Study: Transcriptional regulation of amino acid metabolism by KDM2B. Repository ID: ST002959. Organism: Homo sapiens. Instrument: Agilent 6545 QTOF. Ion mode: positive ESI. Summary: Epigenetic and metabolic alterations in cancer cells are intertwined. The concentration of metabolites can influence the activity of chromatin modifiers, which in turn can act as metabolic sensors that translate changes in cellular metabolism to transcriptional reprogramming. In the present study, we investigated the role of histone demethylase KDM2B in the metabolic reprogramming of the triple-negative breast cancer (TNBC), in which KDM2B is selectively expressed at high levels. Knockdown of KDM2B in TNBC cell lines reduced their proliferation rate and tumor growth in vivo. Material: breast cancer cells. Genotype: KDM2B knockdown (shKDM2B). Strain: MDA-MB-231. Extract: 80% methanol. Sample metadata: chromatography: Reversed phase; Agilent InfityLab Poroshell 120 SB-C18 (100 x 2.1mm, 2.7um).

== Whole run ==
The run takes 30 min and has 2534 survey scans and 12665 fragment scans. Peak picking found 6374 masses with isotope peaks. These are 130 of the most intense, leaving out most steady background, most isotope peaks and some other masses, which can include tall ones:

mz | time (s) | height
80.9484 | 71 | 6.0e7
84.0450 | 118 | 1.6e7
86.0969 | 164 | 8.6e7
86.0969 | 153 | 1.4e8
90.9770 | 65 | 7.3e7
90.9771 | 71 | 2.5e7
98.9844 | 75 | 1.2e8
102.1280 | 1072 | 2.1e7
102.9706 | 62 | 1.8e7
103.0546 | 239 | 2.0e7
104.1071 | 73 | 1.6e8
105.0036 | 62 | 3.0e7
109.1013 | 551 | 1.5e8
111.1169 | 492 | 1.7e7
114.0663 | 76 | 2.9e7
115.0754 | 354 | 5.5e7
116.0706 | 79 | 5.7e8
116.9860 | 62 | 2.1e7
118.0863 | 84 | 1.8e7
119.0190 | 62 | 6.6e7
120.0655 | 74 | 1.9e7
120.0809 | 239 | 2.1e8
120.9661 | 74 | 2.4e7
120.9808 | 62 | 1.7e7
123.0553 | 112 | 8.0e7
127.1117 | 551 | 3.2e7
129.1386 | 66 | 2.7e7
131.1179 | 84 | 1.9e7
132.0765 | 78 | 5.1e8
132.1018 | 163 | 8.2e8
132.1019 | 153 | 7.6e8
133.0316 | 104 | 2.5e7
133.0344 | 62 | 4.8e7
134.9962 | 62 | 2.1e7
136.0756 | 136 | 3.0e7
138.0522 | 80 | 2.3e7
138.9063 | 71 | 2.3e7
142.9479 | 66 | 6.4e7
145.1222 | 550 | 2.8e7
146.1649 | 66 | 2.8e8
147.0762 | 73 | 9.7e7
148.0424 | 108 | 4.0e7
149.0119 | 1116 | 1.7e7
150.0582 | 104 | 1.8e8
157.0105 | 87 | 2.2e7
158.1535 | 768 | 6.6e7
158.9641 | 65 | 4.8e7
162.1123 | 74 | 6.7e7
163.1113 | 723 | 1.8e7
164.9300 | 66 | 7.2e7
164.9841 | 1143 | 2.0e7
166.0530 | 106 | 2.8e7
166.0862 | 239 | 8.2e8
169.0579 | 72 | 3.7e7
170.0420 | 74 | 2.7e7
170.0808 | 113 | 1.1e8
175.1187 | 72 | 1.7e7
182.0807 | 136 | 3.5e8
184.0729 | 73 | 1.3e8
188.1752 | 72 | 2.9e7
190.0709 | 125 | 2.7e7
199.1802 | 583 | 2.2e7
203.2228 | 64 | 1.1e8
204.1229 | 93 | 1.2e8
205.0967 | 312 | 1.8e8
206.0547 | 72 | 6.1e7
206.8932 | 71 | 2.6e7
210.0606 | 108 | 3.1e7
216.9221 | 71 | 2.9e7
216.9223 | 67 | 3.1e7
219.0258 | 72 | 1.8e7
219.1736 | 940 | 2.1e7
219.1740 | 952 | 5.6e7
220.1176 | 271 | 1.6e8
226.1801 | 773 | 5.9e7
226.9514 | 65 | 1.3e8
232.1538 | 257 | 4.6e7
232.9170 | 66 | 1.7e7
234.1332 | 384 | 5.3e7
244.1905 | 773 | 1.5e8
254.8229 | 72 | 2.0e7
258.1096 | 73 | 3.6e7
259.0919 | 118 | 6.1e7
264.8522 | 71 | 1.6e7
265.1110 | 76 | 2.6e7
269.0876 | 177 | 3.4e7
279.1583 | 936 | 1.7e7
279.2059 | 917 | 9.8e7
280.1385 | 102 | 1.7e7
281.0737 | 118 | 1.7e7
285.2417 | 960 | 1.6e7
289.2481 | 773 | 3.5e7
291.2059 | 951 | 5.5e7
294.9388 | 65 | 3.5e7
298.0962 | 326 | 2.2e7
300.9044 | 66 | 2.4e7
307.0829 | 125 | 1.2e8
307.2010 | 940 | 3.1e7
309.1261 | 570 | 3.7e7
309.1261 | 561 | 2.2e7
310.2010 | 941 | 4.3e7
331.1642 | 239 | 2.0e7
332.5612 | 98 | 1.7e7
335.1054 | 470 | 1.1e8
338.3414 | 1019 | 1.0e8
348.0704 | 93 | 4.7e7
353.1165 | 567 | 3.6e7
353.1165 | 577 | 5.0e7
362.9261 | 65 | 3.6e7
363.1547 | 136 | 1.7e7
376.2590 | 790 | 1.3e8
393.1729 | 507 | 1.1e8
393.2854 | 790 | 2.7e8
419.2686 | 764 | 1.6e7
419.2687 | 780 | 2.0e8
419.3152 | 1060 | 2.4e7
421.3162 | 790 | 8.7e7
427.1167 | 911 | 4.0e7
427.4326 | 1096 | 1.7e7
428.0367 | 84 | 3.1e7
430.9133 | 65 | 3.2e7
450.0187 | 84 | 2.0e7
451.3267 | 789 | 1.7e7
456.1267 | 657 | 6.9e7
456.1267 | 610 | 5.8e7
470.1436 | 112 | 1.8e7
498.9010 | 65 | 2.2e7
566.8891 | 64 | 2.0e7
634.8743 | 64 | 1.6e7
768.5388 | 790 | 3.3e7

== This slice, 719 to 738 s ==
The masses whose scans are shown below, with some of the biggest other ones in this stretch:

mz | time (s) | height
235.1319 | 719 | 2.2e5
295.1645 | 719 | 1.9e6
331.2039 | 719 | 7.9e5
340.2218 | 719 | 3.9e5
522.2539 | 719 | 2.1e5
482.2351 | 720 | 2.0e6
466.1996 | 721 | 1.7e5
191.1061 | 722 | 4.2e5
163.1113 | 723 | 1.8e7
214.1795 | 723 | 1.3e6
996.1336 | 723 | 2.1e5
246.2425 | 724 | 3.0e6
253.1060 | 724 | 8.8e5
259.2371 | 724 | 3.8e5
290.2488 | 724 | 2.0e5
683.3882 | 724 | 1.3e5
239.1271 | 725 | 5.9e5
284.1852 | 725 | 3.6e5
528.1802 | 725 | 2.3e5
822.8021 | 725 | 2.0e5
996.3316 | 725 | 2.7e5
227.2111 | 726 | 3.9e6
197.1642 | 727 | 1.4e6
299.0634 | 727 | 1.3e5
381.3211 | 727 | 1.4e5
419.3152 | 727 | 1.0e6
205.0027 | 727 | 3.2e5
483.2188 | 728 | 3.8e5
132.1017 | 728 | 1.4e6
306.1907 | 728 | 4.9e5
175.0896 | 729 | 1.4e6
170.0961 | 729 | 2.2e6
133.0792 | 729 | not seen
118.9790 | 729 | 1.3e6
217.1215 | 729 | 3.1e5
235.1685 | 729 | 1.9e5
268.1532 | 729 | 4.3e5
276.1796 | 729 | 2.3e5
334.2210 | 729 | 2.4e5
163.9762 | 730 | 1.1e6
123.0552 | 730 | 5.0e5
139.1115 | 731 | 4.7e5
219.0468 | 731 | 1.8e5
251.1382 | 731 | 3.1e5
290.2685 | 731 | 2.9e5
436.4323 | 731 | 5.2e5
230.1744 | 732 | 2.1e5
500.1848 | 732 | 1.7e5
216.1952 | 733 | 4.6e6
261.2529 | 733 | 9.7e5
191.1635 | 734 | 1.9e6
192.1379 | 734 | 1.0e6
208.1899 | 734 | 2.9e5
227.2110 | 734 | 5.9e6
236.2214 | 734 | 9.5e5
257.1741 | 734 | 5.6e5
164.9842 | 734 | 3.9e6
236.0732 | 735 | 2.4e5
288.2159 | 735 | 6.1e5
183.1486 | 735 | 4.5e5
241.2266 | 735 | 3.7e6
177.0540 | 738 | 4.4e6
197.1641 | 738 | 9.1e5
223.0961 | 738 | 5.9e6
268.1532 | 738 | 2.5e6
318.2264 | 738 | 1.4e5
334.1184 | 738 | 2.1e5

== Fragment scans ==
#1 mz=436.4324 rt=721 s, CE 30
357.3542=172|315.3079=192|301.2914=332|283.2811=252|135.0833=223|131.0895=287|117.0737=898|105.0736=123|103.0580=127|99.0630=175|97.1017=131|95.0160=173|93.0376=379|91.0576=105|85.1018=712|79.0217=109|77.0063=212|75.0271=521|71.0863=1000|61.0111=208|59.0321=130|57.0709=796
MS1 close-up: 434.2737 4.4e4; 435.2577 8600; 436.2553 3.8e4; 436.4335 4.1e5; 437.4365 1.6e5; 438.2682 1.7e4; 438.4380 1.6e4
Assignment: Small ions: 97.1017 C7H13+, 85.1018 C6H13+, 71.0863 C5H11+. No formula scored well. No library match.

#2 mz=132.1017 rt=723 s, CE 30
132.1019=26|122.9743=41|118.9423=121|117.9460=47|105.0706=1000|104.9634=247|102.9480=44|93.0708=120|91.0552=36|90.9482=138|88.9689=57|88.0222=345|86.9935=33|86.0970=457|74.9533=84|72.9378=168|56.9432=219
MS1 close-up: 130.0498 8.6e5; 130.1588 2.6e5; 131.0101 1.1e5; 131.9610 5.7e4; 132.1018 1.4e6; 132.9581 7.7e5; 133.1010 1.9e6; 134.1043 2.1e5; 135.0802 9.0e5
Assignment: Composition C6H14NO2+; not identified further. Some main peaks are unassigned, so the spectrum may be mixed.

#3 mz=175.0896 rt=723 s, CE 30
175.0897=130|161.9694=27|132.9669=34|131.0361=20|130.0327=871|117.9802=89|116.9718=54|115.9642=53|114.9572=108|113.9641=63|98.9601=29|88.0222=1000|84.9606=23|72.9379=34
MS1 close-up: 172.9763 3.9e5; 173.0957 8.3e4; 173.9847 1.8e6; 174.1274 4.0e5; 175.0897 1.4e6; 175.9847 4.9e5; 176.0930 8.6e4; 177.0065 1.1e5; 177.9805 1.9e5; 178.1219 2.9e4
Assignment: Likely formula C7H14N2OS ([M+H]+, ion C7H15N2OS+). (p = 0.89).
Peak formulas, by exact mass:
- m/z 88.0222 C3H6NS+ loss of C4H9NO
- m/z 130.0327 C5H8NOS+ loss of C2H7N
- m/z 175.0897 precursor
Structure candidates for C7H14N2OS [M+H]+, most likely first:
- 0.37 N,N-dimethylmorpholine-4-carbothioamide, CN(C)C(=S)N1CCOCC1
- 0.63 none of these

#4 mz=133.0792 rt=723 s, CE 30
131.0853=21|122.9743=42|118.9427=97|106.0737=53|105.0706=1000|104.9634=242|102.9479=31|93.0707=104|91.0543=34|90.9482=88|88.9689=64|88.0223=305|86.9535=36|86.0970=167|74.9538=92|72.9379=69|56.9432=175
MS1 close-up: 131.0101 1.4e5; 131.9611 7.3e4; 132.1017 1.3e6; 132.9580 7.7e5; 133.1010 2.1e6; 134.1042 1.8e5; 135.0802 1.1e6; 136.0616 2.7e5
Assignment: Tentative composition C5H13N2S+. Some main peaks are unassigned, so the spectrum may be mixed.

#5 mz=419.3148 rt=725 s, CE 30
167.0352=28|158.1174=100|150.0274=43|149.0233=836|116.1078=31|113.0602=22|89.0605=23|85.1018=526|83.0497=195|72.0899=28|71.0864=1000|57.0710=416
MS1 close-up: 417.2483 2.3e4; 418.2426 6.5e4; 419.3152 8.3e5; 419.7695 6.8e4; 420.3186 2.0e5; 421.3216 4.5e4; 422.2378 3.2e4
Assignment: Small ions: 85.1018 C6H13+, 83.0497 C5H7O+. No formula scored well. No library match.

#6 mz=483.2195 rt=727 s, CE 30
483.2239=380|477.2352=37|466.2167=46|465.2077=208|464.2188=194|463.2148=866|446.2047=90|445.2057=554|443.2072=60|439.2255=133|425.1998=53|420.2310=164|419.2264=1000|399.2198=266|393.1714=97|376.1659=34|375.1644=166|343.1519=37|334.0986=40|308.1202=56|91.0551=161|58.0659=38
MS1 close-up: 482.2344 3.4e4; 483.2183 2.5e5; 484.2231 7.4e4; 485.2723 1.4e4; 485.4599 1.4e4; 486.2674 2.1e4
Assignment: Tentative composition C26H29F2N4O3+. (p = 0.58).
Peak formulas, by exact mass:
- m/z 308.1202 C18H15FN3O+
- m/z 375.1644 C19H21F2N4O2+
- m/z 425.1998 C23H26FN4O3+ loss of C3H3F
- m/z 463.2148 C26H28FN4O3+ loss of HF
- m/z 483.2239 precursor
Structure candidates for C26H28F2N4O3 [M+H]+, most likely first:
- 0.16 CC1CN(c2c(F)c(NCc3ccccc3)c3c(=O)c(C(=O)O)cn(C4CC4)c3c2F)CC(C)N1
- 0.84 none of these

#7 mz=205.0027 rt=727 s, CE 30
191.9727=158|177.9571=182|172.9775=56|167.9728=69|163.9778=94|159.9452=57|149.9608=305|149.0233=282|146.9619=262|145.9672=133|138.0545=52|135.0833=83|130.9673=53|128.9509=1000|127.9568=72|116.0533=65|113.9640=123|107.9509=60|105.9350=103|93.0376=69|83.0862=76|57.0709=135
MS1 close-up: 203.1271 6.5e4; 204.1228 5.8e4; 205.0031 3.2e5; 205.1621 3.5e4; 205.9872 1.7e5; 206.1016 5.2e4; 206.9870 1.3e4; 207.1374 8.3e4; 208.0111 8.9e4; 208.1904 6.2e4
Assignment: Likely inorganic or metal-containing ion. (p = 0.80)

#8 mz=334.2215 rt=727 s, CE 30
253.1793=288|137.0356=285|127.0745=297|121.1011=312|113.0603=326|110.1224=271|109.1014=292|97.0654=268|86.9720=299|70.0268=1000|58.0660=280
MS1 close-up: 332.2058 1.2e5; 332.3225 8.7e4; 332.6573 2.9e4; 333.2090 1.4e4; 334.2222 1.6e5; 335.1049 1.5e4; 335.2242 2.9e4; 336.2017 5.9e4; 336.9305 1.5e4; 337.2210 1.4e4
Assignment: Tentative composition C16H32NO6+. This scan alone may not settle the call.

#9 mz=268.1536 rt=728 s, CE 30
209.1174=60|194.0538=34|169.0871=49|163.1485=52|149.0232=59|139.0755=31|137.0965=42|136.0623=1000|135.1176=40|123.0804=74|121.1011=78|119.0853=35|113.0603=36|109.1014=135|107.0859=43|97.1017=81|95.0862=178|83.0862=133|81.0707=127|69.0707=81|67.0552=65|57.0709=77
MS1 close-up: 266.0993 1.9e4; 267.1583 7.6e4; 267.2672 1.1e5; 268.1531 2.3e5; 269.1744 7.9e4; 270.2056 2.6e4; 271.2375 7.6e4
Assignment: Tentative composition C14H22NO4+. Some main peaks are unassigned, so the spectrum may be mixed.

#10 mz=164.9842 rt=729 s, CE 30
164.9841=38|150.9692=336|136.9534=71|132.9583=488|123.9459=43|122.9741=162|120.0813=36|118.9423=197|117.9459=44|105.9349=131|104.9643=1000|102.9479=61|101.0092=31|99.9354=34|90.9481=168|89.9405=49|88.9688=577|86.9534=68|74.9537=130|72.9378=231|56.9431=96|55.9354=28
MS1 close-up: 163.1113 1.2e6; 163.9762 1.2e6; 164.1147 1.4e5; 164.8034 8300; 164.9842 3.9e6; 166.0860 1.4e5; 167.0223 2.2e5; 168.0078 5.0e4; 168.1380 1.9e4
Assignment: Likely inorganic or metal-containing ion. (p = 0.80)

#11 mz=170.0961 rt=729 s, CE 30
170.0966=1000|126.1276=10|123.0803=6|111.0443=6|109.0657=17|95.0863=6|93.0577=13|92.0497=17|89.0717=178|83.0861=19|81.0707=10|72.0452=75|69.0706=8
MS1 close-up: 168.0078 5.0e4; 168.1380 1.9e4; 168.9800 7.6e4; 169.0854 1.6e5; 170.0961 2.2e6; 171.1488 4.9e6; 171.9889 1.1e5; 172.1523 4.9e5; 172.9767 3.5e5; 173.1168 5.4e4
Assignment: Composition C12H12N+; not identified further.

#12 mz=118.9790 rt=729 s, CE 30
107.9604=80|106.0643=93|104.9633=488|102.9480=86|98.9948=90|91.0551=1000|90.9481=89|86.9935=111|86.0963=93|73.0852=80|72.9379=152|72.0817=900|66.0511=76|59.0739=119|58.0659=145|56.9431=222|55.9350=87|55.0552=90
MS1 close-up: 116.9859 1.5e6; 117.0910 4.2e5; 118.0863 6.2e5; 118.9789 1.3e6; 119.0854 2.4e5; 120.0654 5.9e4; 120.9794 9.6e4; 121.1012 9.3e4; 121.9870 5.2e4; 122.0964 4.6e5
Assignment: Likely inorganic or metal-containing ion. This scan alone may not settle the call. (p = 0.78)

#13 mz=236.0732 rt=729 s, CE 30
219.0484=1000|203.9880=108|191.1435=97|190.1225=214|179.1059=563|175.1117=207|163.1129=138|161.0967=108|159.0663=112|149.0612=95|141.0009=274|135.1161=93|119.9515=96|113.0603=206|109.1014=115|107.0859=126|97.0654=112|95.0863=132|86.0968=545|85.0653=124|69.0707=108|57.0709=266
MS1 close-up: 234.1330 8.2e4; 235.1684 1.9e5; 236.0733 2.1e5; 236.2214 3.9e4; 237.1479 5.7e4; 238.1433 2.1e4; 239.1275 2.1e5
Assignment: Tentatively Diphenylsulfone, O=S(=O)(c1ccccc1)c1ccccc1 (C12H10O2S, [M+NH4]+). (p = 0.53).
Peak formulas, by exact mass:
- m/z 57.0709 C4H9+
- m/z 69.0707 C5H9+
- m/z 85.0653 C5H9O+
- m/z 95.0863 C7H11+
- m/z 97.0654 C6H9O+
- m/z 107.0859 C8H11+
- m/z 113.0603 C6H9O2+
- m/z 141.0009 C6H5O2S+ loss of C6H9N
- m/z 149.0612 C9H9O2+ loss of C3H5NS
- m/z 161.0967 C11H13O+ loss of CHNOS
- m/z 219.0484 C12H11O2S+ loss of NH3
Structure candidates for C12H10O2S [M+NH4]+, most likely first:
- 0.53 Diphenylsulfone, O=S(=O)(c1ccccc1)c1ccccc1
- 0.47 none of these

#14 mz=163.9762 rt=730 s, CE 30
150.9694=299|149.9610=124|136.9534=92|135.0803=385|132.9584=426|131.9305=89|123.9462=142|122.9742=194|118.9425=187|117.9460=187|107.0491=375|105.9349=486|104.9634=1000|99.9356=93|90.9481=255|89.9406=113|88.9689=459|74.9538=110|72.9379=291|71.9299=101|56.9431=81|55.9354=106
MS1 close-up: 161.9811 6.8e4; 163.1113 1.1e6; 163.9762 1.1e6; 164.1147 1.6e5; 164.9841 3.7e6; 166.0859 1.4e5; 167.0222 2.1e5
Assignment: Likely inorganic or metal-containing ion. (p = 0.80)

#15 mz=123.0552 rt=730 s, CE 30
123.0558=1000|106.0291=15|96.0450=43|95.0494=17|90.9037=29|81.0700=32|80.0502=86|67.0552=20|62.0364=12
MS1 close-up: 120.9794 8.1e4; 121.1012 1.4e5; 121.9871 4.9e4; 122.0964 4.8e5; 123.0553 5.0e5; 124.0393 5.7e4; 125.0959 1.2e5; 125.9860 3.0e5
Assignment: [M+H]+ of C6H6N2O; probably Nicotinamide, NC(=O)c1cccnc1 or a near isomer. (p = 0.70). Likely class: Pyridines and derivatives.
Peak formulas, by exact mass:
- m/z 67.0552 C5H7+ loss of CN2O
- m/z 80.0502 C5H6N+ loss of HNCO
- m/z 96.0450 C5H6NO+ loss of HCN
- m/z 106.0291 C6H4NO+ loss of NH3
- m/z 123.0558 precursor
Structure candidates for C6H6N2O [M+H]+, most likely first:
- 0.43 Nicotinamide, NC(=O)c1cccnc1
- 0.05 Isonicotinamide, NC(=O)c1ccncc1
- 0.52 none of these

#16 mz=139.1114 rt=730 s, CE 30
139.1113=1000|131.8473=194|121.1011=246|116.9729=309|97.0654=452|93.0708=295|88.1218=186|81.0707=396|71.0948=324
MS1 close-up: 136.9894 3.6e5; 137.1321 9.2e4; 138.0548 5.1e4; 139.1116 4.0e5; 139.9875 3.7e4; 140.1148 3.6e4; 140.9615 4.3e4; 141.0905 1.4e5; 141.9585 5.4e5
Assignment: Likely formula C9H14O ([M+H]+, ion C9H15O+). (p = 0.74).
Peak formulas, by exact mass:
- m/z 81.0707 C6H9+ loss of C3H6O
- m/z 93.0708 C7H9+ loss of C2H6O
- m/z 97.0654 C6H9O+ loss of C3H6
- m/z 121.1011 C9H13+ loss of H2O
- m/z 139.1113 precursor
Structure candidates for C9H14O [M+H]+, most likely first:
- 0.44 CC(C)C1C=CC(=O)CC1
- 0.04 4-(propan-2-yl)cyclohex-3-en-1-one, CC(C)C1=CCC(=O)CC1
- 0.03 1,5-dimethylbicyclo[3.1.1]heptan-6-one, CC12CCCC(C)(C1)C2=O
- 0.49 none of these

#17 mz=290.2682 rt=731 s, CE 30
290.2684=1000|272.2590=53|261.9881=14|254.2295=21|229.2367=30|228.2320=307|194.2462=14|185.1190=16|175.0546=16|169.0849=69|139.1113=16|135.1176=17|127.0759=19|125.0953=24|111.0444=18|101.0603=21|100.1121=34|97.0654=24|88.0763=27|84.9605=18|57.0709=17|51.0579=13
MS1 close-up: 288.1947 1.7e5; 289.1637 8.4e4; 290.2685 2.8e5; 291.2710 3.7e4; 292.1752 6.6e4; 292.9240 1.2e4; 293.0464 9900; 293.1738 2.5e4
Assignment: Likely formula C16H35NO3 ([M+H]+, ion C16H36NO3+). (p = 0.72).
Peak formulas, by exact mass:
- m/z 57.0709 C4H9+
- m/z 88.0763 C4H10NO+
- m/z 97.0654 C6H9O+
- m/z 100.1121 C6H14N+
- m/z 101.0603 C5H9O2+
- m/z 127.0759 C7H11O2+
- m/z 135.1176 C10H15+
- m/z 139.1113 C9H15O+
- m/z 228.2320 C14H30NO+ loss of C2H6O2
- m/z 272.2590 C16H34NO2+ loss of H2O
- m/z 290.2684 precursor

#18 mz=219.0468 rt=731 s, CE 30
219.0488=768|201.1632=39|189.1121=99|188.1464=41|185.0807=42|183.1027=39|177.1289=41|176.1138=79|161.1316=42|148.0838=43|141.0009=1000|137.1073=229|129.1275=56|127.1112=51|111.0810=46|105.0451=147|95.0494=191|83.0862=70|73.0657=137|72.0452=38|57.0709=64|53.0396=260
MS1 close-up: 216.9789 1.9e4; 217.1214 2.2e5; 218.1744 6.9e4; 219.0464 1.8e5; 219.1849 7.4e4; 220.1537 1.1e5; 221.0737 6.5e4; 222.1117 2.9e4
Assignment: Likely Diphenylsulfone, O=S(=O)(c1ccccc1)c1ccccc1 (C12H10O2S, [M+H]+). (p = 0.84). Likely class: Benzene and substituted derivatives. This scan alone may not settle the call.
Peak formulas, by exact mass:
- m/z 53.0396 C4H5+
- m/z 95.0494 C6H7O+
- m/z 141.0009 C6H5O2S+ loss of C6H6
- m/z 219.0488 precursor
Structure candidates for C12H10O2S [M+H]+, most likely first:
- 0.84 Diphenylsulfone, O=S(=O)(c1ccccc1)c1ccccc1
- 0.16 none of these

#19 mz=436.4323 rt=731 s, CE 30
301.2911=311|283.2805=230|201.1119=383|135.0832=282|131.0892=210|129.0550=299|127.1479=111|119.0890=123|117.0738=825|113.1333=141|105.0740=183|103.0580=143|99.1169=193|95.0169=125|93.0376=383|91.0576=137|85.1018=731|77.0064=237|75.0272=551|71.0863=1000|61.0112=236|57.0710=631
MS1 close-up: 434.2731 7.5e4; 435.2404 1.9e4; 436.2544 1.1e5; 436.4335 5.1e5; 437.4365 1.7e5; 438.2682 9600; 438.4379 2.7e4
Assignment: Small ions: 129.0550 C6H9O3+, 113.1333 C8H17+, 99.1169 C7H15+, 85.1018 C6H13+, 71.0863 C5H11+. No formula scored well. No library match.

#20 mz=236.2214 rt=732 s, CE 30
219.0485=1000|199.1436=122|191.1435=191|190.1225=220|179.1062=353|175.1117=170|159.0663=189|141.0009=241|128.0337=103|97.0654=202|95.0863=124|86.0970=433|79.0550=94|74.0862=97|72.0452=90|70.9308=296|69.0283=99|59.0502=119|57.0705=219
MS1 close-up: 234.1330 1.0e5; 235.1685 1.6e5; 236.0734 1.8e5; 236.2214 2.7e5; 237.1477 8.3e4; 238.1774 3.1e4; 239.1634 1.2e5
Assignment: No formula scored well. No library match.

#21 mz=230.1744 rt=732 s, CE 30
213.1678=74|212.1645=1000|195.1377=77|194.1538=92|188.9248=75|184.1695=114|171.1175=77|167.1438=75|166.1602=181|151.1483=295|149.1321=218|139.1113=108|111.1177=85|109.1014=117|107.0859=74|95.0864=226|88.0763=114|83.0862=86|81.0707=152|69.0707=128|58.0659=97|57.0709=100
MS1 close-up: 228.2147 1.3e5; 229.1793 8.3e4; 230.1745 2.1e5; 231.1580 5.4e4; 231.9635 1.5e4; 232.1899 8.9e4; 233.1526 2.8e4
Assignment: Composition C12H24NO3+; not identified further. (p = 1.00).
Peak formulas, by exact mass:
- m/z 57.0709 C4H9+
- m/z 69.0707 C5H9+
- m/z 81.0707 C6H9+
- m/z 83.0862 C6H11+
- m/z 95.0864 C7H11+
- m/z 107.0859 C8H11+
- m/z 109.1014 C8H13+
- m/z 111.1177 C8H15+
- m/z 139.1113 C9H15O+ loss of C3H9NO2
- m/z 149.1321 C11H17+
- m/z 151.1483 C11H19+ loss of CH5NO3
- m/z 166.1602 C11H20N+ loss of CH2O2 + H2O
- m/z 167.1438 C11H19O+ loss of CH5NO2
- m/z 184.1695 C11H22NO+ loss of CH2O2
- m/z 194.1538 C12H20NO+ loss of 2 H2O
- m/z 212.1645 C12H22NO2+ loss of H2O

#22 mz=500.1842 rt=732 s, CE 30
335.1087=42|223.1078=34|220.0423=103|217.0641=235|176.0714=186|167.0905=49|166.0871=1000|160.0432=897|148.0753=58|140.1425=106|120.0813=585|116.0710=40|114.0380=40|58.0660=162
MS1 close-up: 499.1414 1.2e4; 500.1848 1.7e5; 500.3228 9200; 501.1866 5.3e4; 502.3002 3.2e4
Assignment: Likely formula C25H29N3O6S ([M+H]+, ion C25H30N3O6S+). (p = 0.95). Likely class: Carboxylic acids and derivatives.
Peak formulas, by exact mass:
- m/z 58.0660 C3H8N+
- m/z 120.0813 C8H10N+
- m/z 148.0753 C9H10NO+
- m/z 160.0432 C6H10NO2S+
- m/z 166.0871 C9H12NO2+
- m/z 176.0714 C10H10NO2+
- m/z 335.1087 C24H15O2+
Structure candidates for C25H29N3O6S [M+H]+, most likely first:
- 0.23 CC1(C)SC(C(NC(=O)Cc2ccccc2)C(=O)NC(Cc2ccccc2)C(=O)O)NC1C(=O)O (in silico)
- 0.77 none of these

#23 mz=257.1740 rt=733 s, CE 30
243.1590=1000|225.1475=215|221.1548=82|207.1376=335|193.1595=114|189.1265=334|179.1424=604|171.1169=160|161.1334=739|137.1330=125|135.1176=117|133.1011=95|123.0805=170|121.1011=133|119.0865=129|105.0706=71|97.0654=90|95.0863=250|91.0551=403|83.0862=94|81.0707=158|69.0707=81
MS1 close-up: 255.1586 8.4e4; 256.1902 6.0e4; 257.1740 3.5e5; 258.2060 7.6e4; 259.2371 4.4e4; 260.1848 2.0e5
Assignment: Tentatively the lipid FA 13:2;O2 methyl ester (C14H24O4, [M+H]+). (p = 0.55).
Peak formulas, by exact mass:
- m/z 69.0707 C5H9+
- m/z 81.0707 C6H9+
- m/z 83.0862 C6H11+
- m/z 91.0551 C7H7+
- m/z 95.0863 C7H11+
- m/z 97.0654 C6H9O+
- m/z 105.0706 C8H9+
- m/z 119.0865 C9H11+
- m/z 121.1011 C9H13+
- m/z 123.0805 C8H11O+
- m/z 133.1011 C10H13+
- m/z 135.1176 C10H15+
- m/z 137.1330 C10H17+
- m/z 161.1334 C12H17+
- m/z 171.1169 C13H15+
- m/z 193.1595 C13H21O+ loss of CH2O2 + H2O
- m/z 221.1548 C14H21O2+ loss of 2 H2O
- m/z 243.1590 C13H23O4+ loss of CH2

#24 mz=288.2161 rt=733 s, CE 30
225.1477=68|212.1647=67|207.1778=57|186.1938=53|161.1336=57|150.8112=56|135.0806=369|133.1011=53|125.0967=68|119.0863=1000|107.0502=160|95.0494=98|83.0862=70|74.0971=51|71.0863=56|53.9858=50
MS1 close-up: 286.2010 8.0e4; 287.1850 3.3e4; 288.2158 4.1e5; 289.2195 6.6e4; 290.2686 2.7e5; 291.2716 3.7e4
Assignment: Tentative composition C15H30NO4+. (p = 0.80).
Peak formulas, by exact mass:
- m/z 71.0863 C5H11+
- m/z 83.0862 C6H11+
- m/z 95.0494 C6H7O+
- m/z 107.0502 C7H7O+
- m/z 119.0863 C9H11+
- m/z 125.0967 C8H13O+
- m/z 133.1011 C10H13+
- m/z 135.0806 C9H11O+
- m/z 161.1336 C12H17+
- m/z 212.1647 C12H22NO2+ loss of C3H8O2

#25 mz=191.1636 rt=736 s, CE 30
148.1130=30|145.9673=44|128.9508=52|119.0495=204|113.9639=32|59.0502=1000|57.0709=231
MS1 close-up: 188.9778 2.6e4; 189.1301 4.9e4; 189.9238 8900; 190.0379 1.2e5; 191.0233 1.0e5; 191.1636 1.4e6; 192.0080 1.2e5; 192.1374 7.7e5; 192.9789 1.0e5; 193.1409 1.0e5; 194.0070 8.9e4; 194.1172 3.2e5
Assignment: Likely formula C10H22O3 ([M+H]+, ion C10H23O3+). (p = 0.78). Likely class: Organooxygen compounds. This scan alone may not settle the call.
Peak formulas, by exact mass:
- m/z 57.0709 C4H9+
- m/z 59.0502 C3H7O+
Structure candidates for C10H22O3 [M+H]+, most likely first:
- 0.07 1-(1-butoxypropan-2-yloxy)propan-2-ol, CCCCOCC(C)OCC(C)O
- 0.03 3-(3-butoxypropoxy)propan-1-ol, CCCCOCCCOCCCO (in silico)
- 0.90 none of these

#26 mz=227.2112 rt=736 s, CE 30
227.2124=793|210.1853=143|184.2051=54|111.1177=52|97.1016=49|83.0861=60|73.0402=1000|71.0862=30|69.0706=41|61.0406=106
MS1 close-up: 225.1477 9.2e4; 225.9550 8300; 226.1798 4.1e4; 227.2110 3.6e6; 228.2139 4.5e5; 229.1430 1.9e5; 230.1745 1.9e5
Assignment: Likely formula C13H26N2O ([M+H]+, ion C13H27N2O+). (p = 0.70).
Peak formulas, by exact mass:
- m/z 69.0706 C5H9+
- m/z 73.0402 C2H5N2O+
- m/z 83.0861 C6H11+
- m/z 97.1016 C7H13+
- m/z 111.1177 C8H15+
- m/z 210.1853 C13H24NO+ loss of NH3
- m/z 227.2124 precursor

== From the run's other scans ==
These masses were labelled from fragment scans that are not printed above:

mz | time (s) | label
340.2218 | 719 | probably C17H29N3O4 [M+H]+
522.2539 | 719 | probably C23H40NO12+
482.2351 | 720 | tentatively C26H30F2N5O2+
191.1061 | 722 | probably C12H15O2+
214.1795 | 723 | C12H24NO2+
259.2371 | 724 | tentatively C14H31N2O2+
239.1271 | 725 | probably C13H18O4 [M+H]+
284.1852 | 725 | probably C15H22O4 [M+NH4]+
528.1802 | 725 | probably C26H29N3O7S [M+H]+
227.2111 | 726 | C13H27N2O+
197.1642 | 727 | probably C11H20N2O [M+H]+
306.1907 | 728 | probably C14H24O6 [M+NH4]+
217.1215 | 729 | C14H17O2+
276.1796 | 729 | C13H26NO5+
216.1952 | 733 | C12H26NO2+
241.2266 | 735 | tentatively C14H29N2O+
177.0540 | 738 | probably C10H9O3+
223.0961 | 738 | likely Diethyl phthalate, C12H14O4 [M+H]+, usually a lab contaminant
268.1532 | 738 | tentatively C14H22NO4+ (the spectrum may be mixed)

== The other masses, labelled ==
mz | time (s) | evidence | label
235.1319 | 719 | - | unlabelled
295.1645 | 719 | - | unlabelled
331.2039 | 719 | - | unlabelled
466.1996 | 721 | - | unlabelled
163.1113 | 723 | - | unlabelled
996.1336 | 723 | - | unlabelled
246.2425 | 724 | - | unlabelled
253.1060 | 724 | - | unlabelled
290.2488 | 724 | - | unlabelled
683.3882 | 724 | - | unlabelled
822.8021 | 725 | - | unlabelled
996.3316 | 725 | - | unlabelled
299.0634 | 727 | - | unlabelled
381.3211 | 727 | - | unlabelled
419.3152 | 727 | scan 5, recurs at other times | unlabelled (perhaps background, or a peak's tail)
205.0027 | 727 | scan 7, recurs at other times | probably an inorganic or metal-containing ion (perhaps background, or a peak's tail)
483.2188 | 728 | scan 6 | tentatively C26H29F2N4O3+
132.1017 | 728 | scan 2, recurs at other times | probably C6H14NO2+ (the spectrum may be mixed) (perhaps background, or a peak's tail)
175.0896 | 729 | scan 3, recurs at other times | probably C7H14N2OS [M+H]+ (perhaps background, or a peak's tail)
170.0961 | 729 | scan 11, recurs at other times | probably C12H12N+ (perhaps background, or a peak's tail)
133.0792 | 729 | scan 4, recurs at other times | tentatively C5H13N2S+ (the spectrum may be mixed) (not in the survey scan, so doubtful) (perhaps background, or a peak's tail)
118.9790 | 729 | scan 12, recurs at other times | probably an inorganic or metal-containing ion (perhaps background, or a peak's tail)
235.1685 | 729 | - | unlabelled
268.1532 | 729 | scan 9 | tentatively C14H22NO4+ (the spectrum may be mixed)
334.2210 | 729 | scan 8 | tentatively C16H32NO6+
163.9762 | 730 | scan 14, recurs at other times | probably an inorganic or metal-containing ion (perhaps background, or a peak's tail)
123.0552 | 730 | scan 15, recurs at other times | likely Nicotinamide or an isomer, C6H6N2O [M+H]+ (perhaps background, or a peak's tail)
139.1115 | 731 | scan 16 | probably C9H14O [M+H]+
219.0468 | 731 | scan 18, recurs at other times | likely Diphenylsulfone, C12H10O2S [M+H]+, usually a lab contaminant (perhaps background, or a peak's tail)
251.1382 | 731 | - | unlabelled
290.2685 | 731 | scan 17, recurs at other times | probably C16H35NO3 [M+H]+ (perhaps background, or a peak's tail)
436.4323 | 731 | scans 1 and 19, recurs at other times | unlabelled (perhaps background, or a peak's tail)
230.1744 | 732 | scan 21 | C12H24NO3+
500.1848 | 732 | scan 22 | probably C25H29N3O6S [M+H]+
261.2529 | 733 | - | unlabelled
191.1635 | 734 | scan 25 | probably C10H22O3 [M+H]+
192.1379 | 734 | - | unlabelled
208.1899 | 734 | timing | probably [M+NH4]+ of the molecule that gives 191.1635 (C10H22O3)
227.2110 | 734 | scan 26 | probably C13H26N2O [M+H]+
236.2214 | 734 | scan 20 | unlabelled
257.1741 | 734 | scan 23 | tentatively FA 13:2;O2 methyl ester, C14H24O4 [M+H]+
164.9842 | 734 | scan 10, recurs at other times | probably an inorganic or metal-containing ion (perhaps background, or a peak's tail)
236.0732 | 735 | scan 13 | tentatively Diphenylsulfone, C12H10O2S [M+NH4]+, usually a lab contaminant
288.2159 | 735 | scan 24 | tentatively C15H30NO4+
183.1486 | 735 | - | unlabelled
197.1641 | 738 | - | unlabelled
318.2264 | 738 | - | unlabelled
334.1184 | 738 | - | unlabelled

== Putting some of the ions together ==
- At 734 s, 2 masses probably come from one molecule, C10H22O3: 191.1635 [M+H]+ and 208.1899 [M+NH4]+.